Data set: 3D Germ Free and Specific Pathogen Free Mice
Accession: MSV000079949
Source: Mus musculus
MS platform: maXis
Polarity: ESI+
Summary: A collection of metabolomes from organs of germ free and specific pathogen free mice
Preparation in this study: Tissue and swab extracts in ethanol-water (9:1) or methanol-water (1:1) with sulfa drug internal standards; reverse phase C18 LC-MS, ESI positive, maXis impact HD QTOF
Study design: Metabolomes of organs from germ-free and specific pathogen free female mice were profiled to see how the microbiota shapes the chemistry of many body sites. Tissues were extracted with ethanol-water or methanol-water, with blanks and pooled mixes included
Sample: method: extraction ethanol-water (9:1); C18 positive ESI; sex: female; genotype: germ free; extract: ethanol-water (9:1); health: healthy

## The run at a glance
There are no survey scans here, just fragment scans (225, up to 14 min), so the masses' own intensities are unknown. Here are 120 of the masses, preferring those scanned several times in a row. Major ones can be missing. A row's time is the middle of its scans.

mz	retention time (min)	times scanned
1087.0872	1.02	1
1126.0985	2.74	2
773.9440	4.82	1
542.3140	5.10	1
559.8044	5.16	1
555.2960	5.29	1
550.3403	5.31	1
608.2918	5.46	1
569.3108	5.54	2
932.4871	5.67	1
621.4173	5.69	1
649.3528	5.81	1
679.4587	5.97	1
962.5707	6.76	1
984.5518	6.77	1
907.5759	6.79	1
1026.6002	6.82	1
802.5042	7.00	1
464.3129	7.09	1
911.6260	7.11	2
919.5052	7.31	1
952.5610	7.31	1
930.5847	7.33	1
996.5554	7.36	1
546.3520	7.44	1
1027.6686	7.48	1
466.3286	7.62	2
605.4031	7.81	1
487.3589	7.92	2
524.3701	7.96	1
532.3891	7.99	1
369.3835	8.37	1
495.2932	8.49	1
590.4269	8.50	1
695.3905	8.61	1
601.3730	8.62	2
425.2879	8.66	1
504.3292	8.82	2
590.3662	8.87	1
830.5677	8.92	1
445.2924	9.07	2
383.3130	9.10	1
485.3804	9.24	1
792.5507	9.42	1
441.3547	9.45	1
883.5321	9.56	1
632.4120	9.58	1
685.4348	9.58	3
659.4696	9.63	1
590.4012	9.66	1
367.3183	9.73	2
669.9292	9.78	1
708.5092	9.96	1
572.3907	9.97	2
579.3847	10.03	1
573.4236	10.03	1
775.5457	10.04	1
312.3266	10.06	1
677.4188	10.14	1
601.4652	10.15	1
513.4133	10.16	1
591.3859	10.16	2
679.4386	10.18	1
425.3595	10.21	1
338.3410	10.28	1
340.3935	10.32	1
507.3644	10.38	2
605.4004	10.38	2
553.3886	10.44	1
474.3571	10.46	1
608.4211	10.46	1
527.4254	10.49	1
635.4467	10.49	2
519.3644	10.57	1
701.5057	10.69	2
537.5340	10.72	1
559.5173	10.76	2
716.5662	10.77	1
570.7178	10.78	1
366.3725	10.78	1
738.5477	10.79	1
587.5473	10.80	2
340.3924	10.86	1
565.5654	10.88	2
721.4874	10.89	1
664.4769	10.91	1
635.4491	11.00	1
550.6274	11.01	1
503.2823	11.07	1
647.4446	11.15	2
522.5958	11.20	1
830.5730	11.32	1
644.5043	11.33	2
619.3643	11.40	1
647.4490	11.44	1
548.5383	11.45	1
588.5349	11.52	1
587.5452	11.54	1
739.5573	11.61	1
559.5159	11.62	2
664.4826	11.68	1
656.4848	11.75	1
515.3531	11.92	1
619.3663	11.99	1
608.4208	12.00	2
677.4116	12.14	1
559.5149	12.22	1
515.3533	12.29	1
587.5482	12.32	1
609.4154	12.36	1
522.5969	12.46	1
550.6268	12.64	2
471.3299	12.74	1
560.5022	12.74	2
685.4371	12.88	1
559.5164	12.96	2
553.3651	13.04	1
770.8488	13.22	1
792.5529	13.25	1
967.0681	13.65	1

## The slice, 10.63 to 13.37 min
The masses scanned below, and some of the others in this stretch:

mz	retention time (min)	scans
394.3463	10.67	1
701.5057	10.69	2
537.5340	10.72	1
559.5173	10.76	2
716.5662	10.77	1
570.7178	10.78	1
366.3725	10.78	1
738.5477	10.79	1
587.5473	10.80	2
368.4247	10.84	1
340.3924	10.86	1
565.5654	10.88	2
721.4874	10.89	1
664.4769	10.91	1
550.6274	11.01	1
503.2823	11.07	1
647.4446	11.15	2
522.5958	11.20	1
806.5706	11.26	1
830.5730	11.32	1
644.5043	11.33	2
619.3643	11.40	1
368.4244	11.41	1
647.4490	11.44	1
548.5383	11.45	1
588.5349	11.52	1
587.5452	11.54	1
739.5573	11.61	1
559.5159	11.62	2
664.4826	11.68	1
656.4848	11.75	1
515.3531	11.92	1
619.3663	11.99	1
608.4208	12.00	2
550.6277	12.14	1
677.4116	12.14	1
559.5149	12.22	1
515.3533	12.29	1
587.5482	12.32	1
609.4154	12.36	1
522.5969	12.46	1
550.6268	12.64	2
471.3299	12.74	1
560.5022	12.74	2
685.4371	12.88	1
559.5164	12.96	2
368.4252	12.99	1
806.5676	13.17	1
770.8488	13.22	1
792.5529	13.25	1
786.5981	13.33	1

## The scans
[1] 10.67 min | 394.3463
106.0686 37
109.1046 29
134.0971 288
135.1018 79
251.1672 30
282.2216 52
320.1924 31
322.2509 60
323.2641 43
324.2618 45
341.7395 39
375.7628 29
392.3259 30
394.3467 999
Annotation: C28H44N+; most likely C28H43N as [M+H]+. No structure assigned.

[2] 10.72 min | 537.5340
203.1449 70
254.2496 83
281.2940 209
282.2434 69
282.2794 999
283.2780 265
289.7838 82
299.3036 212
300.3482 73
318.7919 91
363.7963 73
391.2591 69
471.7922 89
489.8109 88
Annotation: C34H69N2O2+; most likely C34H68N2O2 as [M+H]+. No structure assigned.
Chance of each structure for C34H68N2O2 [M+H]+: N-[2-(hexadecanoylamino)ethyl]hexadecanamide, CCCCCCCCCCCCCCCC(=O)NCCNC(=O)CCCCCCCCCCCCCCC: 38%; 2-hexyl-N-[2-(2-hexyldecanoylamino)ethyl]decanamide, CCCCCCCCC(CCCCCC)C(=O)NCCNC(=O)C(CCCCCC)CCCCCCCC: 4%; other: 58%

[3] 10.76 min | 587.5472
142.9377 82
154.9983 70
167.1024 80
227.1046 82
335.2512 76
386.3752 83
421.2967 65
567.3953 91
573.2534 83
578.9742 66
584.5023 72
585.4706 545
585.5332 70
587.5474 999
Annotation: Tentative composition C36H72N2NaO2+. Another ion of the same compound would help confirm this.

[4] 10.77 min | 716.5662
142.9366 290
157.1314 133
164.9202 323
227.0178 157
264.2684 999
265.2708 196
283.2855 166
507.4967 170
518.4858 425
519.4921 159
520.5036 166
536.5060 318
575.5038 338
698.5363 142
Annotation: Precursor loses C6H12O6 to 536.5060. Tentative composition C40H78NO9+.

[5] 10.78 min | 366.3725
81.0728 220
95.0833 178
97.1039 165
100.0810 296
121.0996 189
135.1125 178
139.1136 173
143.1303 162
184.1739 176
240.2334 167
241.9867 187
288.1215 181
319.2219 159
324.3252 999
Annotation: Precursor loses C3H6 to 324.3252. The ion is C24H48NO+. Some main peaks are unassigned, so the spectrum may be mixed.

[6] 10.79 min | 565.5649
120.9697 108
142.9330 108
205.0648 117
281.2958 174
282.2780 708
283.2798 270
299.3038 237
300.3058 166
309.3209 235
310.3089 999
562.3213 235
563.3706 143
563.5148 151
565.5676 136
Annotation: Tentative composition C36H73N2O2+.
Chance of each structure for C36H72N2O2 [M+H]+: N-[2-(hexadecanoylamino)ethyl]octadecanamide, CCCCCCCCCCCCCCCCCC(=O)NCCNC(=O)CCCCCCCCCCCCCCC: 29%; N-[4-(hexadecanoylamino)butyl]hexadecanamide, CCCCCCCCCCCCCCCC(=O)NCCCCNC(=O)CCCCCCCCCCCCCCC: 3%; other: 68%

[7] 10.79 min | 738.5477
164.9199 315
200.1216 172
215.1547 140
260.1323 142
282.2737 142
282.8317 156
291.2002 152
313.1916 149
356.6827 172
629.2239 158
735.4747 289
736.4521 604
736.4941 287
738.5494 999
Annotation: The ion is C40H77NNaO9+. Another ion of the same compound would help confirm this. Some main peaks are unassigned, so the spectrum may be mixed.

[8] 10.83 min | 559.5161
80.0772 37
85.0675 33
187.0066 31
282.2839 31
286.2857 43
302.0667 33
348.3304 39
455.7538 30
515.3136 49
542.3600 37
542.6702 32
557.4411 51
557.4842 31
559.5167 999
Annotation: Comes out with scan 2, and the two masses fit one molecule, C34H68N2O2, as [M+H]+ there and [M+Na]+ here. The ion is then C34H68N2NaO2+.

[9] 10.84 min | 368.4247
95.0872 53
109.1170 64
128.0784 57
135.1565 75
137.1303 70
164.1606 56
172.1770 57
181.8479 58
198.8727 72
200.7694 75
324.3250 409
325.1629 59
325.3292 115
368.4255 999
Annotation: Tentative composition C25H54N+.

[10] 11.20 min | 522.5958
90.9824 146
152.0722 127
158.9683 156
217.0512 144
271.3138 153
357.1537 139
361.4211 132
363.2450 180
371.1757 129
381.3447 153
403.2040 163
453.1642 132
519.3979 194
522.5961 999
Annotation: Tentative composition C36H76N+. Some main peaks are unassigned, so the spectrum may be mixed.

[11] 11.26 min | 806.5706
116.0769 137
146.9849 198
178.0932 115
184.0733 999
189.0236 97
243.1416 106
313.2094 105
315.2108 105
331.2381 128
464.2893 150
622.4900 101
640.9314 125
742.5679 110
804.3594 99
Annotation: C46H81NO8P+; most likely C46H80NO8P as [M+H]+. No structure assigned. Likely class: Glycerophospholipids.

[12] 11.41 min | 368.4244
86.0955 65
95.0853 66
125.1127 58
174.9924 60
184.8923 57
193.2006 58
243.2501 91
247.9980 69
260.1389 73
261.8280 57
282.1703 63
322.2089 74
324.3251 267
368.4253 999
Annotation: Tentative composition C25H54N+.

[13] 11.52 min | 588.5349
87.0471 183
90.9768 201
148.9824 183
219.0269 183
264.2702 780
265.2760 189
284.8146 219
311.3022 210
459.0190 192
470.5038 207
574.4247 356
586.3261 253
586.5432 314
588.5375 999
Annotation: Formula: undetermined. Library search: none.

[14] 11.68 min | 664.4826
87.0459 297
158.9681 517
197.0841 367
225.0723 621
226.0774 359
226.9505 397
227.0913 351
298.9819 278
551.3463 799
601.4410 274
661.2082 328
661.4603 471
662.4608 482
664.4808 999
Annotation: Formula: undetermined. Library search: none.

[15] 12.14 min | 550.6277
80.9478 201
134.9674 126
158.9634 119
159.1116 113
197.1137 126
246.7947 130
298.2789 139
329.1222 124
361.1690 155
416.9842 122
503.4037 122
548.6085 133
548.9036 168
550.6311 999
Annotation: Tentative composition C38H80N+. This scan alone may not settle the call. Some main peaks are unassigned, so the spectrum may be mixed.

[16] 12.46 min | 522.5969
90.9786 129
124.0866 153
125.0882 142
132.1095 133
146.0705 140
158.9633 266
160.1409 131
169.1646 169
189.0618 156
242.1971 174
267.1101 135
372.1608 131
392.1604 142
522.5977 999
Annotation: Tentative composition C36H76N+. Some main peaks are unassigned, so the spectrum may be mixed.

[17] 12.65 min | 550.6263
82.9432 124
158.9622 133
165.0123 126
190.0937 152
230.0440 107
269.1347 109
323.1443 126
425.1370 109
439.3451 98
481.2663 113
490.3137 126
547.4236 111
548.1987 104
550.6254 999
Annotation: Tentative composition C38H80N+. This scan alone may not settle the call.

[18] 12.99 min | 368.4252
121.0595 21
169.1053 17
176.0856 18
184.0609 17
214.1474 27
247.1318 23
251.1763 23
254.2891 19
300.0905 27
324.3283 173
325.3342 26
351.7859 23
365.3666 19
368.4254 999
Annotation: Tentative composition C25H54N+. This scan alone may not settle the call.

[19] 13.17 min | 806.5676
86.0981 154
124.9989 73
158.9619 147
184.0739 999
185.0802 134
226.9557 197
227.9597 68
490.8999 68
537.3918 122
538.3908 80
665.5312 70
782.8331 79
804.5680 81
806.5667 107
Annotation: Likely the lipid PC 38:6 (C46H80NO8P, [M+H]+).

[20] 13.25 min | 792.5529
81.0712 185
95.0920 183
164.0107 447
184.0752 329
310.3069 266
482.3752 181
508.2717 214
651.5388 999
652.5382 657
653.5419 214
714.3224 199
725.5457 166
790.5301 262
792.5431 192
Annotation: Tentative composition C45H79NO8P+.

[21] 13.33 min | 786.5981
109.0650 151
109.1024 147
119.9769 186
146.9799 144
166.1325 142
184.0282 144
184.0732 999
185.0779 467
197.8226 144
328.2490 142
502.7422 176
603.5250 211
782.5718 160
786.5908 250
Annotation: Tentative composition C44H85NO8P+.

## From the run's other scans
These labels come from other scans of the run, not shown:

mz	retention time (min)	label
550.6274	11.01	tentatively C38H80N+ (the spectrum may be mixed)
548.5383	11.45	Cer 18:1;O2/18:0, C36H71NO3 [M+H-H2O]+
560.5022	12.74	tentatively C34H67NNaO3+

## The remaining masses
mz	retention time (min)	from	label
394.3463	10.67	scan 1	probably C28H43N [M+H]+
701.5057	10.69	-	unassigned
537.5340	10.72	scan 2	probably C34H68N2O2 [M+H]+
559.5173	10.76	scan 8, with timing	probably [M+Na]+ of the molecule that gives 537.5340 (C34H68N2O2)
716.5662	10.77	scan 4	tentatively C40H78NO9+
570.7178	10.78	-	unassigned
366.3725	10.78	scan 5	probably C24H48NO+ (the spectrum may be mixed)
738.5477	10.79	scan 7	probably C40H77NNaO9+ (the spectrum may be mixed)
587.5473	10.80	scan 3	tentatively C36H72N2NaO2+
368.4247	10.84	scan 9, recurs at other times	tentatively C25H54N+ (perhaps background, or a peak's tail)
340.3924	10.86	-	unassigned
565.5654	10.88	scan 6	tentatively C36H73N2O2+
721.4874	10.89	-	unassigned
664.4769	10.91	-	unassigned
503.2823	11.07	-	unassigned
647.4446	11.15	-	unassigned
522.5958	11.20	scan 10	tentatively C36H76N+ (the spectrum may be mixed)
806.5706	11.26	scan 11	probably C46H80NO8P [M+H]+
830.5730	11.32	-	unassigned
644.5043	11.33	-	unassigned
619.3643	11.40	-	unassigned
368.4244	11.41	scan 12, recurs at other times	tentatively C25H54N+ (perhaps background, or a peak's tail)
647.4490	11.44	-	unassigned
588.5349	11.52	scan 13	unassigned
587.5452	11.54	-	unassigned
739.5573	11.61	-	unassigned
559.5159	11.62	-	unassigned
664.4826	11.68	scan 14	unassigned
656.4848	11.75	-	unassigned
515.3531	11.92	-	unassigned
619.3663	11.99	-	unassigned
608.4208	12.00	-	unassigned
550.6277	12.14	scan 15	tentatively C38H80N+ (the spectrum may be mixed)
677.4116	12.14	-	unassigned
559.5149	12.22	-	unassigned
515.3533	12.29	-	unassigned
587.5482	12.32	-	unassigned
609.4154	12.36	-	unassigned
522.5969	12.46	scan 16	tentatively C36H76N+ (the spectrum may be mixed)
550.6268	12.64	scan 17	tentatively C38H80N+
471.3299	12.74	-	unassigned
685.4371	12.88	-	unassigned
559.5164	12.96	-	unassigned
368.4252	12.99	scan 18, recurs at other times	tentatively C25H54N+ (perhaps background, or a peak's tail)
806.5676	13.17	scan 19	likely PC 38:6, C46H80NO8P [M+H]+
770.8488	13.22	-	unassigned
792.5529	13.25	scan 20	tentatively C45H79NO8P+
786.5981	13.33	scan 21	tentatively C44H85NO8P+

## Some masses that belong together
- At 10.72 min, 2 masses probably come from one molecule, C34H68N2O2: 537.5340 [M+H]+ and 559.5173 [M+Na]+.